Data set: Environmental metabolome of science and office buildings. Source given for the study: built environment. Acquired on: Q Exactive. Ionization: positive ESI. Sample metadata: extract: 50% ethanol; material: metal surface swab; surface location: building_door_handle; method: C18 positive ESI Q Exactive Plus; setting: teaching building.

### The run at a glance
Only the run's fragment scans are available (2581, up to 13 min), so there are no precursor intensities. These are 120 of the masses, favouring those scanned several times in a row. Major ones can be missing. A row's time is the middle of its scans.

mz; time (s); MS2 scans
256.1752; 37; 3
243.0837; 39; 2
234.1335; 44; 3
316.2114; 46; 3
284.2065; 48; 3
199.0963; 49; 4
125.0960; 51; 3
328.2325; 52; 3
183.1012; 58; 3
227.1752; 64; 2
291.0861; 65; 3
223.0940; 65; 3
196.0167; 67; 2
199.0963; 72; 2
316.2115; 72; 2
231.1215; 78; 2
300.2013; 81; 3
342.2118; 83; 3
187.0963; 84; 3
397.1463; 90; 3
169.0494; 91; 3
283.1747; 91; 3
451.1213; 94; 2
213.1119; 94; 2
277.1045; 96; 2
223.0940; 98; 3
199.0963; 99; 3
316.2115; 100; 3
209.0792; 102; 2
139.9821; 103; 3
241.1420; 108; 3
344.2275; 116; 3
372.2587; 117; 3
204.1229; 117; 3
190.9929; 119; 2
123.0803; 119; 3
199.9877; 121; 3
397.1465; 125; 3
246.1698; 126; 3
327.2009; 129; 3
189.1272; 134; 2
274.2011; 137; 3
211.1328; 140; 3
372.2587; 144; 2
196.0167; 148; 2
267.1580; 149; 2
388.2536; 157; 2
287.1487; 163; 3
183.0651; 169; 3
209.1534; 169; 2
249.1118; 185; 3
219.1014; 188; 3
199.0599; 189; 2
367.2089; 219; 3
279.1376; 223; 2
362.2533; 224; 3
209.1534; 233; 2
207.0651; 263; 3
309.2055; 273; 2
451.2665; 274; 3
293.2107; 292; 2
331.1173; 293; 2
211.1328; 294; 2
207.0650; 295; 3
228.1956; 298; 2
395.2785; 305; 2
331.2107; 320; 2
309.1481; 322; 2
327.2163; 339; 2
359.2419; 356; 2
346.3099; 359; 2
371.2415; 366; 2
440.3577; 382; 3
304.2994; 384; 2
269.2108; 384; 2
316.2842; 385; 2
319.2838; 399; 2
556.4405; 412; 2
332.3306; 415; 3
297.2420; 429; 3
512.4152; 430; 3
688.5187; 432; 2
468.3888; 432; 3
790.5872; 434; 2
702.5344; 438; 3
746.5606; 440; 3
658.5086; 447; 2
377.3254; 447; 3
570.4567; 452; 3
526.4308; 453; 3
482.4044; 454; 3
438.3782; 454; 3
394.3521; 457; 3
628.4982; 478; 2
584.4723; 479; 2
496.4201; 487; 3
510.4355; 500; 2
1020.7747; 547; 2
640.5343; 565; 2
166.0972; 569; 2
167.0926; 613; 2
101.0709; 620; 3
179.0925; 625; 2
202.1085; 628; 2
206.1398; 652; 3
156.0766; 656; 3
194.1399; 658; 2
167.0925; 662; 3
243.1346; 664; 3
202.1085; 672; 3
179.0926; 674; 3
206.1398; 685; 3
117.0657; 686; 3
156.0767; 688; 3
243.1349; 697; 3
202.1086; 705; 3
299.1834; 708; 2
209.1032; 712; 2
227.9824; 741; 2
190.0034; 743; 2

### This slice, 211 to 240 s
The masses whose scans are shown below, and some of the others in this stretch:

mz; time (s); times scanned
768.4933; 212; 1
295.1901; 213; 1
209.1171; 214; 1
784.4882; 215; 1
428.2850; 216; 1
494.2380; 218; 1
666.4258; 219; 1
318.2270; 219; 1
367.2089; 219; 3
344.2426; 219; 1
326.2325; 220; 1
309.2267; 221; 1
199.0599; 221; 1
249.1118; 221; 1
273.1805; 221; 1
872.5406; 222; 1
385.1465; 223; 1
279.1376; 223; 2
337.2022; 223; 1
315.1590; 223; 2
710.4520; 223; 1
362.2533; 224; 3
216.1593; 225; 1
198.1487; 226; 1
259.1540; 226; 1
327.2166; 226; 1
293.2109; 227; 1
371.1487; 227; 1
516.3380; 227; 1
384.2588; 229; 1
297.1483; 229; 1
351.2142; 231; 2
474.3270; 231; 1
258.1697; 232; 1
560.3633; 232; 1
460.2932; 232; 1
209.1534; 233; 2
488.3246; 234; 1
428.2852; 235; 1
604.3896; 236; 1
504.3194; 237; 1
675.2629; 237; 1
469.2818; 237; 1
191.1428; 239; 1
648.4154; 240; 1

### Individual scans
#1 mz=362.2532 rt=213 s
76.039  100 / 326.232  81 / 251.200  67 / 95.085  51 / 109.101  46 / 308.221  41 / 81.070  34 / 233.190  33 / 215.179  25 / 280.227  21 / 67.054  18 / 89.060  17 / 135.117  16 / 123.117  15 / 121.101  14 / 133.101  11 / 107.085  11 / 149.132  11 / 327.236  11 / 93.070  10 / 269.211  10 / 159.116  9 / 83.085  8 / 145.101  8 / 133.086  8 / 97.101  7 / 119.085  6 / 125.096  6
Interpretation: Ion C18H36NO6+, likely [M+H]+ of C18H35NO6; structure open. (p = 0.99).
Fragment ions: m/z 67.054 C5H7+; m/z 76.039 C2H6NO2+; m/z 81.070 C6H9+; m/z 83.085 C6H11+; m/z 89.060 C4H9O2+; m/z 93.070 C7H9+; m/z 95.085 C7H11+; m/z 97.101 C7H13+; m/z 107.085 C8H11+; m/z 109.101 C8H13+; m/z 119.085 C9H11+; m/z 121.101 C9H13+; m/z 123.117 C9H15+; m/z 125.096 C8H13O+; m/z 133.086 C6H13O3+; m/z 133.101 C10H13+; m/z 135.117 C10H15+; m/z 145.101 C11H13+; m/z 149.132 C11H17+; m/z 159.116 C12H15+; m/z 215.179 C16H23+; m/z 233.190 C16H25O+; m/z 251.200 C16H27O2+; m/z 269.211 C16H29O3+; m/z 280.227 C17H30NO2+; m/z 308.221 C18H30NO3+; m/z 326.232 C18H32NO4+
Possible structures for C18H35NO6 [M+H]+ (probability): O=C(O)CNC(=O)CCCCCCCC(O)C(O)CCCCCCO (in silico) (16%); none of these (84%)

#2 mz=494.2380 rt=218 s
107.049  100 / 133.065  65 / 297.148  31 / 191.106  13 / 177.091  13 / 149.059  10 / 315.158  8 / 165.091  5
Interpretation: C25H32O9, seen as [M+NH4]+. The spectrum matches 1,7-bis(4-hydroxyphenyl)-5-[(2R,3R,4S,5S,6R)-3,4,5-trihydroxy-6-(hydroxymethyl)oxan-2-yl]oxyheptan-3-one, O=C(CCc1ccc(O)cc1)CC(CCc1ccc(O)cc1)OC1OC(CO)C(O)C(O)C1O (MSI level 2). Stereochemistry is not determined.
Fragment ions: m/z 107.049 C7H7O+; m/z 133.065 C9H9O+; m/z 149.059 C9H9O2+; m/z 165.091 C10H13O2+; m/z 177.091 C11H13O2+; m/z 191.106 C12H15O2+; m/z 297.148 C19H21O3+; m/z 315.158 C19H23O4+

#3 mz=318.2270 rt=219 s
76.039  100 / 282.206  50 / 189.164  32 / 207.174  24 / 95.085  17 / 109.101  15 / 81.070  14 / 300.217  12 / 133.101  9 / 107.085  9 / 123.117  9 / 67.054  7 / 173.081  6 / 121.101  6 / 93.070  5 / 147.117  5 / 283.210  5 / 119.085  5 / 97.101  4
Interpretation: Ion C16H32NO5+, likely [M+H]+ of C16H31NO5; structure open. (p = 0.98). Class: Carboxylic acids and derivatives.
Fragment ions: m/z 67.054 C5H7+; m/z 76.039 C2H6NO2+; m/z 81.070 C6H9+; m/z 93.070 C7H9+; m/z 95.085 C7H11+; m/z 97.101 C7H13+; m/z 107.085 C8H11+; m/z 109.101 C8H13+; m/z 119.085 C9H11+; m/z 121.101 C9H13+; m/z 123.117 C9H15+; m/z 133.101 C10H13+; m/z 147.117 C11H15+; m/z 173.081 C8H13O4+; m/z 189.164 C14H21+; m/z 207.174 C14H23O+; m/z 282.206 C16H28NO3+; m/z 300.217 C16H30NO4+

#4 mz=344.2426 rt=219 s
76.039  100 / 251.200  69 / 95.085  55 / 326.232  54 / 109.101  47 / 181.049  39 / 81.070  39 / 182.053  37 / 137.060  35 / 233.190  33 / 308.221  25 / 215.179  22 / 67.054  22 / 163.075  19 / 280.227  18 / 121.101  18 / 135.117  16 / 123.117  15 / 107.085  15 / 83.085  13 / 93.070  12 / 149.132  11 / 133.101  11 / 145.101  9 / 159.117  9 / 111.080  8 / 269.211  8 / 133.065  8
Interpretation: Ion C18H34NO5+, likely [M+H]+ of C18H33NO5; structure open. (p = 0.96).
Fragment ions: m/z 67.054 C5H7+; m/z 76.039 C2H6NO2+; m/z 81.070 C6H9+; m/z 83.085 C6H11+; m/z 93.070 C7H9+; m/z 95.085 C7H11+; m/z 107.085 C8H11+; m/z 109.101 C8H13+; m/z 111.080 C7H11O+; m/z 121.101 C9H13+; m/z 123.117 C9H15+; m/z 133.065 C9H9O+; m/z 133.101 C10H13+; m/z 135.117 C10H15+; m/z 137.060 C8H9O2+; m/z 145.101 C11H13+; m/z 149.132 C11H17+; m/z 159.117 C12H15+; m/z 163.075 C10H11O2+; m/z 181.049 C9H9O4+; m/z 215.179 C16H23+; m/z 233.190 C16H25O+; m/z 251.200 C16H27O2+; m/z 269.211 C16H29O3+; m/z 280.227 C17H30NO2+; m/z 308.221 C18H30NO3+; m/z 326.232 C18H32NO4+
Possible structures for C18H33NO5 [M+H]+ (probability): O=C(O)CNC(=O)CCCCCCCCC(=O)CCCCCCO (in silico) (9%); 16-(carboxymethylamino)-16-oxohexadecanoic acid, O=C(O)CCCCCCCCCCCCCCC(=O)NCC(=O)O (in silico) (3%); none of these (88%)

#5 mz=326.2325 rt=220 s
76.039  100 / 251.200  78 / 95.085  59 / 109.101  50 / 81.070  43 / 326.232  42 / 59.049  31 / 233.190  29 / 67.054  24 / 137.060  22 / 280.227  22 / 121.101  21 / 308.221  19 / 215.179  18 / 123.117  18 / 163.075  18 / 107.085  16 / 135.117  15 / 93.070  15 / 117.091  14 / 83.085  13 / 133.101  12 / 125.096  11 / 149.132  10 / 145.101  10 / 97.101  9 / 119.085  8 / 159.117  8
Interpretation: Elutes with scan 1, and together they fit one molecule, C18H35NO6, as [M+H]+ there and [M+H-2H2O]+ here. That would make the ion C18H32NO4+.
Fragment ions: m/z 59.049 C3H7O+; m/z 67.054 C5H7+; m/z 76.039 C2H6NO2+; m/z 81.070 C6H9+; m/z 83.085 C6H11+; m/z 93.070 C7H9+; m/z 95.085 C7H11+; m/z 97.101 C7H13+; m/z 107.085 C8H11+; m/z 109.101 C8H13+; m/z 117.091 C6H13O2+; m/z 119.085 C9H11+; m/z 121.101 C9H13+; m/z 123.117 C9H15+; m/z 125.096 C8H13O+; m/z 133.101 C10H13+; m/z 135.117 C10H15+; m/z 137.060 C8H9O2+; m/z 145.101 C11H13+; m/z 149.132 C11H17+; m/z 159.117 C12H15+; m/z 163.075 C10H11O2+; m/z 215.179 C16H23+; m/z 233.190 C16H25O+; m/z 251.200 C16H27O2+; m/z 280.227 C17H30NO2+; m/z 308.221 C18H30NO3+; m/z 326.232 precursor

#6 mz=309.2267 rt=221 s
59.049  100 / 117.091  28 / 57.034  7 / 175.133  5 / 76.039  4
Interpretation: Ion C15H33O6+, likely [M+H]+ of C15H32O6; structure open. (p = 0.99).
Fragment ions: m/z 57.034 C3H5O+; m/z 59.049 C3H7O+; m/z 117.091 C6H13O2+; m/z 175.133 C9H19O3+
Possible structures for C15H32O6 [M+H]+ (probability): PPG (5), CC(O)COC(C)COC(C)COC(C)COC(C)CO (12%); none of these (88%)

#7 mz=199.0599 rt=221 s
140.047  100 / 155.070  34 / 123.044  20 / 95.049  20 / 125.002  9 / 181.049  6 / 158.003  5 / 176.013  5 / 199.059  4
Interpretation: Level 2: Syringic acid | C9H10O5 | [M+H]+ | c1(OC)cc(C(=O)O)cc(OC)c1O.
Fragment ions: m/z 95.049 C6H7O+; m/z 123.044 C7H7O2+; m/z 140.047 C7H8O3+•; m/z 155.070 C8H11O3+; m/z 181.049 C9H9O4+; m/z 199.059 precursor

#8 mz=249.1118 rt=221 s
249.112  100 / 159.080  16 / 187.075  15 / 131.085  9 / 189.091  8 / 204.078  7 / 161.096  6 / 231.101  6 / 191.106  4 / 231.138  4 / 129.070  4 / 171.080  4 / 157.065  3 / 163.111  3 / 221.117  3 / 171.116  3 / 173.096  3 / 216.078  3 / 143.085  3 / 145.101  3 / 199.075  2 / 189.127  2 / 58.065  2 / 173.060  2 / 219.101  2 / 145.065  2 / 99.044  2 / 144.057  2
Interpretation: The ion is C14H17O4+. (p = 1.00).
Fragment ions: m/z 99.044 C5H7O2+; m/z 129.070 C10H9+; m/z 131.085 C10H11+; m/z 143.085 C11H11+; m/z 145.065 C10H9O+; m/z 145.101 C11H13+; m/z 157.065 C11H9O+; m/z 159.080 C11H11O+; m/z 161.096 C11H13O+; m/z 163.111 C11H15O+; m/z 171.080 C12H11O+; m/z 171.116 C13H15+; m/z 173.060 C11H9O2+; m/z 173.096 C12H13O+; m/z 187.075 C12H11O2+; m/z 189.091 C12H13O2+; m/z 191.106 C12H15O2+; m/z 199.075 C13H11O2+; m/z 204.078 C12H12O3+•; m/z 216.078 C13H12O3+•; m/z 219.101 C13H15O3+; m/z 221.117 C13H17O3+; m/z 231.101 C14H15O3+; m/z 249.112 precursor

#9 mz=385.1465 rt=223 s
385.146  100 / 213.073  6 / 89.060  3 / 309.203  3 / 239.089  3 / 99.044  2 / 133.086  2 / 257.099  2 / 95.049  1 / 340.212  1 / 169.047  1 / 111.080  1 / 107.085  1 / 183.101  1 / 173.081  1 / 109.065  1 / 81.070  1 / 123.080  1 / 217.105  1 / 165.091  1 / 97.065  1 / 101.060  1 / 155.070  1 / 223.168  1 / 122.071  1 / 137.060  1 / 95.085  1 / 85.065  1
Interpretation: Ion C16H26NaO9+, likely [M+Na]+ of C16H26O9; structure open. (p = 0.95).
Fragment ions: m/z 81.070 C6H9+; m/z 85.065 C5H9O+; m/z 89.060 C4H9O2+; m/z 95.049 C6H7O+; m/z 95.085 C7H11+; m/z 97.065 C6H9O+; m/z 99.044 C5H7O2+; m/z 101.060 C5H9O2+; m/z 107.085 C8H11+; m/z 109.065 C7H9O+; m/z 111.080 C7H11O+; m/z 123.080 C8H11O+; m/z 133.086 C6H13O3+; m/z 137.060 C8H9O2+; m/z 155.070 C8H11O3+; m/z 165.091 C10H13O2+; m/z 169.047 C6H10NaO4+; m/z 173.081 C8H13O4+; m/z 183.101 C10H15O3+; m/z 213.073 C8H14NaO5+; m/z 223.168 C14H23O2+; m/z 239.089 C10H16NaO5+; m/z 257.099 C10H18NaO6+; m/z 385.146 precursor

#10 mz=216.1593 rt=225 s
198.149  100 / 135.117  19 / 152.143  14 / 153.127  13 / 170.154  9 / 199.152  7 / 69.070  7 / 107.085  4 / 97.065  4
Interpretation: Ion C11H22NO3+, likely [M+H]+ of C11H21NO3; structure open. (p = 0.99).
Fragment ions: m/z 69.070 C5H9+; m/z 97.065 C6H9O+; m/z 107.085 C8H11+; m/z 135.117 C10H15+; m/z 152.143 C10H18N+; m/z 153.127 C10H17O+; m/z 170.154 C10H20NO+; m/z 198.149 C11H20NO2+
Possible structures for C11H21NO3 [M+H]+ (probability): 11-amino-11-oxoundecanoic acid, NC(=O)CCCCCCCCCC(=O)O (in silico) (19%); 11-amino-2-oxoundecanoic acid, NCCCCCCCCCC(=O)C(=O)O (3%); none of these (78%)

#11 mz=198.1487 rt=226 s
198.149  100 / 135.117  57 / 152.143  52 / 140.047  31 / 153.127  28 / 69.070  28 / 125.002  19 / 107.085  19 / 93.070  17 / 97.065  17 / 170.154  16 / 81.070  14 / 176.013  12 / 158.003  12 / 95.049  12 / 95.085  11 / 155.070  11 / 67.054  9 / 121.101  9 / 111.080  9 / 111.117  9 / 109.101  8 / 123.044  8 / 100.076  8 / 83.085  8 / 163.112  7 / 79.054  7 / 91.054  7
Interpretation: Comes out with scan 10, and the two masses fit one molecule, C11H21NO3, as [M+H]+ there and [M+H-H2O]+ here. That would make the ion C11H20NO2+.
Fragment ions: m/z 67.054 C5H7+; m/z 69.070 C5H9+; m/z 79.054 C6H7+; m/z 81.070 C6H9+; m/z 83.085 C6H11+; m/z 91.054 C7H7+; m/z 93.070 C7H9+; m/z 95.049 C6H7O+; m/z 95.085 C7H11+; m/z 97.065 C6H9O+; m/z 100.076 C5H10NO+; m/z 107.085 C8H11+; m/z 109.101 C8H13+; m/z 111.080 C7H11O+; m/z 111.117 C8H15+; m/z 121.101 C9H13+; m/z 135.117 C10H15+; m/z 152.143 C10H18N+; m/z 153.127 C10H17O+; m/z 163.112 C11H15O+; m/z 170.154 C10H20NO+; m/z 198.149 precursor
Possible structures for C11H19NO2 [M+H]+ (probability): azacyclododecane-2,12-dione, O=C1CCCCCCCCCC(=O)N1 (11%); none of these (89%)

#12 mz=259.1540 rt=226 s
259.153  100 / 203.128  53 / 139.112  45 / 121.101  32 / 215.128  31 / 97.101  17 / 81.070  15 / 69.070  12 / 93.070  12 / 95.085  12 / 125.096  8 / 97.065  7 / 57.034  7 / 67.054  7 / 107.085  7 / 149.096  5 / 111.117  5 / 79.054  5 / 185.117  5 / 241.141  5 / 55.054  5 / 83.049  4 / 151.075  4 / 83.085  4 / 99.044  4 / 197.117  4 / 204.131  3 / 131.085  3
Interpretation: Tentative composition C13H23O5+. (p = 0.56).
Fragment ions: m/z 55.054 C4H7+; m/z 57.034 C3H5O+; m/z 67.054 C5H7+; m/z 69.070 C5H9+; m/z 79.054 C6H7+; m/z 81.070 C6H9+; m/z 83.049 C5H7O+; m/z 83.085 C6H11+; m/z 93.070 C7H9+; m/z 95.085 C7H11+; m/z 97.065 C6H9O+; m/z 97.101 C7H13+; m/z 99.044 C5H7O2+; m/z 107.085 C8H11+; m/z 111.117 C8H15+; m/z 121.101 C9H13+; m/z 125.096 C8H13O+; m/z 131.085 C10H11+; m/z 139.112 C9H15O+; m/z 149.096 C10H13O+; m/z 185.117 C10H17O3+; m/z 197.117 C11H17O3+; m/z 203.128 C10H19O4+; m/z 215.128 C11H19O4+; m/z 259.153 precursor

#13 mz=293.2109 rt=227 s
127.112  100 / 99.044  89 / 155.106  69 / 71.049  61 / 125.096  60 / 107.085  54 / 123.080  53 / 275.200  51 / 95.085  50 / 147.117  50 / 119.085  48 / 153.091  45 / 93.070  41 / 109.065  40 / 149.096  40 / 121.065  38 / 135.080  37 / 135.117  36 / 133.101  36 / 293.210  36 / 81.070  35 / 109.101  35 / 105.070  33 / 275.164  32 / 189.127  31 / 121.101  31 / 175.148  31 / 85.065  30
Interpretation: The ion is C18H29O3+. (p = 1.00).
Fragment ions: m/z 71.049 C4H7O+; m/z 81.070 C6H9+; m/z 85.065 C5H9O+; m/z 93.070 C7H9+; m/z 95.085 C7H11+; m/z 99.044 C5H7O2+; m/z 105.070 C8H9+; m/z 107.085 C8H11+; m/z 109.065 C7H9O+; m/z 109.101 C8H13+; m/z 119.085 C9H11+; m/z 121.065 C8H9O+; m/z 121.101 C9H13+; m/z 123.080 C8H11O+; m/z 125.096 C8H13O+; m/z 127.112 C8H15O+; m/z 133.101 C10H13+; m/z 135.080 C9H11O+; m/z 135.117 C10H15+; m/z 147.117 C11H15+; m/z 149.096 C10H13O+; m/z 153.091 C9H13O2+; m/z 155.106 C9H15O2+; m/z 175.148 C13H19+; m/z 189.127 C13H17O+; m/z 275.200 C18H27O2+; m/z 293.210 precursor

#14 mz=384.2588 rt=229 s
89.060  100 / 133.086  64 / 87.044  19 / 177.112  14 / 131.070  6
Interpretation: Ion C17H38NO8+, likely [M+NH4]+ of C17H34O8; structure open. (p = 0.92).
Fragment ions: m/z 87.044 C4H7O2+; m/z 89.060 C4H9O2+; m/z 131.070 C6H11O3+; m/z 133.086 C6H13O3+; m/z 177.112 C8H17O4+
Possible structures for C17H34O8 [M+NH4]+ (probability): C=C(C)OCCOCCOCCOCCOCCOCCOCCO (20%); CC1(C)OCCOCCOCCOCCOCCOCCOCCO1 (in silico) (15%); none of these (65%)

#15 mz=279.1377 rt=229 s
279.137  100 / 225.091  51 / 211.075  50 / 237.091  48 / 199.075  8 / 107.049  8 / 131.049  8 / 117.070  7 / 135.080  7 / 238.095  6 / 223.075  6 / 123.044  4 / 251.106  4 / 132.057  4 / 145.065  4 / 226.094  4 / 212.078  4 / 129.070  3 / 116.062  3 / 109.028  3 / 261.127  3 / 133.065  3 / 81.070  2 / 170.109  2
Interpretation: The ion is C19H19O2+. (p = 0.99).
Fragment ions: m/z 81.070 C6H9+; m/z 107.049 C7H7O+; m/z 109.028 C6H5O2+; m/z 117.070 C9H9+; m/z 123.044 C7H7O2+; m/z 129.070 C10H9+; m/z 131.049 C9H7O+; m/z 133.065 C9H9O+; m/z 135.080 C9H11O+; m/z 145.065 C10H9O+; m/z 199.075 C13H11O2+; m/z 211.075 C14H11O2+; m/z 223.075 C15H11O2+; m/z 225.091 C15H13O2+; m/z 237.091 C16H13O2+; m/z 251.106 C17H15O2+; m/z 261.127 C19H17O+; m/z 279.137 precursor

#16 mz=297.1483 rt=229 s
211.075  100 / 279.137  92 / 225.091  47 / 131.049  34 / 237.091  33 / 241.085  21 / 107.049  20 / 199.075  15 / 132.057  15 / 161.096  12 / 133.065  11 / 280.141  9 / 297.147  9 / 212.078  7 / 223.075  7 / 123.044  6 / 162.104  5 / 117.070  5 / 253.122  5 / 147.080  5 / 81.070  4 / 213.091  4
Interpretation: The ion is C19H21O3+. (p = 1.00).
Fragment ions: m/z 81.070 C6H9+; m/z 107.049 C7H7O+; m/z 117.070 C9H9+; m/z 123.044 C7H7O2+; m/z 131.049 C9H7O+; m/z 132.057 C9H8O+•; m/z 133.065 C9H9O+; m/z 147.080 C10H11O+; m/z 161.096 C11H13O+; m/z 199.075 C13H11O2+; m/z 211.075 C14H11O2+; m/z 213.091 C14H13O2+; m/z 223.075 C15H11O2+; m/z 225.091 C15H13O2+; m/z 237.091 C16H13O2+; m/z 241.085 C15H13O3+; m/z 253.122 C17H17O2+; m/z 279.137 C19H19O2+; m/z 297.147 precursor

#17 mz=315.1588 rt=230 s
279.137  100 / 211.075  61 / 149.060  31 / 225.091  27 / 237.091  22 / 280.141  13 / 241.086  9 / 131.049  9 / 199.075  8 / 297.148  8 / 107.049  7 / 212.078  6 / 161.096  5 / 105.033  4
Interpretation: The ion is C19H23O4+. (p = 1.00).
Fragment ions: m/z 105.033 C7H5O+; m/z 107.049 C7H7O+; m/z 131.049 C9H7O+; m/z 149.060 C9H9O2+; m/z 161.096 C11H13O+; m/z 199.075 C13H11O2+; m/z 211.075 C14H11O2+; m/z 225.091 C15H13O2+; m/z 237.091 C16H13O2+; m/z 241.086 C15H13O3+; m/z 279.137 C19H19O2+; m/z 297.148 C19H21O3+

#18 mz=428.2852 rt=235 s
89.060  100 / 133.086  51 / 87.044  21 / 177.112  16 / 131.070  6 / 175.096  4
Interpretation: Ion C19H42NO9+, likely [M+NH4]+ of C19H38O9; structure open. (p = 0.92).
Fragment ions: m/z 87.044 C4H7O2+; m/z 89.060 C4H9O2+; m/z 131.070 C6H11O3+; m/z 133.086 C6H13O3+; m/z 175.096 C8H15O4+; m/z 177.112 C8H17O4+

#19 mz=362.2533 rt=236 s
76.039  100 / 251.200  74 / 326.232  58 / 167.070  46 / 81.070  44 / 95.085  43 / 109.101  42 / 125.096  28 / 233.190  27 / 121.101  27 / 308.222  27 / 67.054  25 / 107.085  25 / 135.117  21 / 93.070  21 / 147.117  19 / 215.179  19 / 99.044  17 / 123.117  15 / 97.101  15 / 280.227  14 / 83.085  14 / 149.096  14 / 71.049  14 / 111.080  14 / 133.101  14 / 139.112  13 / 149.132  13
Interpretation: Ion C18H36NO6+, likely [M+H]+ of C18H35NO6; structure open. (p = 0.96).
Fragment ions: m/z 67.054 C5H7+; m/z 71.049 C4H7O+; m/z 76.039 C2H6NO2+; m/z 81.070 C6H9+; m/z 83.085 C6H11+; m/z 93.070 C7H9+; m/z 95.085 C7H11+; m/z 97.101 C7H13+; m/z 99.044 C5H7O2+; m/z 107.085 C8H11+; m/z 109.101 C8H13+; m/z 111.080 C7H11O+; m/z 121.101 C9H13+; m/z 123.117 C9H15+; m/z 125.096 C8H13O+; m/z 133.101 C10H13+; m/z 135.117 C10H15+; m/z 139.112 C9H15O+; m/z 147.117 C11H15+; m/z 149.096 C10H13O+; m/z 149.132 C11H17+; m/z 167.070 C9H11O3+; m/z 215.179 C16H23+; m/z 233.190 C16H25O+; m/z 251.200 C16H27O2+; m/z 280.227 C17H30NO2+; m/z 308.222 C18H30NO3+; m/z 326.232 C18H32NO4+
Possible structures for C18H35NO6 [M+H]+ (probability): O=C(O)CNC(=O)CCCCCCCC(O)C(O)CCCCCCO (in silico) (16%); none of these (84%)

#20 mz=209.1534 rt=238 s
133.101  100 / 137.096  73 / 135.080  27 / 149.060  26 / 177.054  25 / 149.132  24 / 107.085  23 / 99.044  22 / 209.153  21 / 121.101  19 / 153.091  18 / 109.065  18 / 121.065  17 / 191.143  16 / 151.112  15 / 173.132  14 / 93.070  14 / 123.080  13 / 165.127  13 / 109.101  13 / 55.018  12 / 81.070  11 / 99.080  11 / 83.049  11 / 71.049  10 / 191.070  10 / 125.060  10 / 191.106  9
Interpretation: The ion is C13H21O2+. (p = 1.00).
Fragment ions: m/z 55.018 C3H3O+; m/z 71.049 C4H7O+; m/z 81.070 C6H9+; m/z 83.049 C5H7O+; m/z 93.070 C7H9+; m/z 99.044 C5H7O2+; m/z 99.080 C6H11O+; m/z 107.085 C8H11+; m/z 109.065 C7H9O+; m/z 109.101 C8H13+; m/z 121.065 C8H9O+; m/z 121.101 C9H13+; m/z 123.080 C8H11O+; m/z 125.060 C7H9O2+; m/z 133.101 C10H13+; m/z 135.080 C9H11O+; m/z 137.096 C9H13O+; m/z 149.132 C11H17+; m/z 151.112 C10H15O+; m/z 153.091 C9H13O2+; m/z 165.127 C11H17O+; m/z 173.132 C13H17+; m/z 191.143 C13H19O+; m/z 209.153 precursor

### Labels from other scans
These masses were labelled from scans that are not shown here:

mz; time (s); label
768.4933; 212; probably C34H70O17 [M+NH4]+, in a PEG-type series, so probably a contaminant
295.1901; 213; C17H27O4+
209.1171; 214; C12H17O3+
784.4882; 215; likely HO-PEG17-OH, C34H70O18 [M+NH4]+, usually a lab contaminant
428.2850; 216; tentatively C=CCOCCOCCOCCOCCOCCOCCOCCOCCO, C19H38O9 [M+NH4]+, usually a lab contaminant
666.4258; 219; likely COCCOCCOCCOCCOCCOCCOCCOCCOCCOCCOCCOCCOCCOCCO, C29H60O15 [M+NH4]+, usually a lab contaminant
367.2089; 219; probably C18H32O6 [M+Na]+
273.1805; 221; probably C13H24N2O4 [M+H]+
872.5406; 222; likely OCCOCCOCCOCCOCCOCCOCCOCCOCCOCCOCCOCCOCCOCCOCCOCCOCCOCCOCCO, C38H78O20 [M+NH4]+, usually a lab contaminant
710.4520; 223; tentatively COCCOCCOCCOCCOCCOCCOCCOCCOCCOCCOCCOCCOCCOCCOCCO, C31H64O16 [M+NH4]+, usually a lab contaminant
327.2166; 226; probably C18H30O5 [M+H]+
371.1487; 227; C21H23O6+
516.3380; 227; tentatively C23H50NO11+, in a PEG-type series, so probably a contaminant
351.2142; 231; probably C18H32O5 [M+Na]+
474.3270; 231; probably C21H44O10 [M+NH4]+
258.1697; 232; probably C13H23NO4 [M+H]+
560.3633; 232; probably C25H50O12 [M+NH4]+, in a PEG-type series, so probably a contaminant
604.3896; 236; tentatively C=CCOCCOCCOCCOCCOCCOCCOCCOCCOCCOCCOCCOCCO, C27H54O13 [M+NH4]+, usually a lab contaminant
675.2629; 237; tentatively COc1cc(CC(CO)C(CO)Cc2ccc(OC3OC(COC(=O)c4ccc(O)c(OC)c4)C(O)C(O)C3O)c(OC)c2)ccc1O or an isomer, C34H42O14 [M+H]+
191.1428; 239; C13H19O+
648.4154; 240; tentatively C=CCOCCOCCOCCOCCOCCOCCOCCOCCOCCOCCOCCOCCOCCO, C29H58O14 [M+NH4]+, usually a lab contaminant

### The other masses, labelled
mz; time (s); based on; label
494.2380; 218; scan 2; putatively 1,7-bis(4-hydroxyphenyl)-5-[(2R,3R,4S,5S,6R)-3,4,5-trihydroxy-6-(hydroxymethyl)oxan-2-yl]oxyheptan-3-one or an isomer, C25H32O9 [M+NH4]+
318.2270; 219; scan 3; probably C16H31NO5 [M+H]+
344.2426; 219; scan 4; probably C18H33NO5 [M+H]+
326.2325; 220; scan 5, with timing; probably [M+H-2H2O]+ of the molecule that gives 362.2533 (C18H35NO6)
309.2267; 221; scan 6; probably C15H32O6 [M+H]+
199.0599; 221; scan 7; putatively Syringic acid, C9H10O5 [M+H]+
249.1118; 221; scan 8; C14H17O4+
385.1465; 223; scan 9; probably C16H26O9 [M+Na]+
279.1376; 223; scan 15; C19H19O2+
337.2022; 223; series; likely a PEG-type polymer or detergent, one of a series with steps of C2H4O
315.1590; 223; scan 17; C19H23O4+
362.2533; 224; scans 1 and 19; probably C18H35NO6 [M+H]+
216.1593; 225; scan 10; probably C11H21NO3 [M+H]+
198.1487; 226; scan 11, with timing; probably [M+H-H2O]+ of the molecule that gives 216.1593 (C11H21NO3)
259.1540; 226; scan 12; tentatively C13H23O5+
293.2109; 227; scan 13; C18H29O3+
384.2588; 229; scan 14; probably C17H34O8 [M+NH4]+, in a PEG-type series, so probably a contaminant
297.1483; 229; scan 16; C19H21O3+
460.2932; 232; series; likely a PEG-type polymer or detergent, one of a series with steps of C2H4O
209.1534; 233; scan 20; C13H21O2+
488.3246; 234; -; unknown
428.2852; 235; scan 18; probably C19H38O9 [M+NH4]+
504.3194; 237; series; likely a PEG-type polymer or detergent, one of a series with steps of C2H4O
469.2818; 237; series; likely a PEG-type polymer or detergent, one of a series with steps of C2H4O

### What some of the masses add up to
- At 224 s, 2 masses probably come from one molecule, C18H35NO6: 362.2533 [M+H]+ and 326.2325 [M+H-2H2O]+.
- At 225 s, 2 masses probably come from one molecule, C11H21NO3: 216.1593 [M+H]+ and 198.1487 [M+H-H2O]+.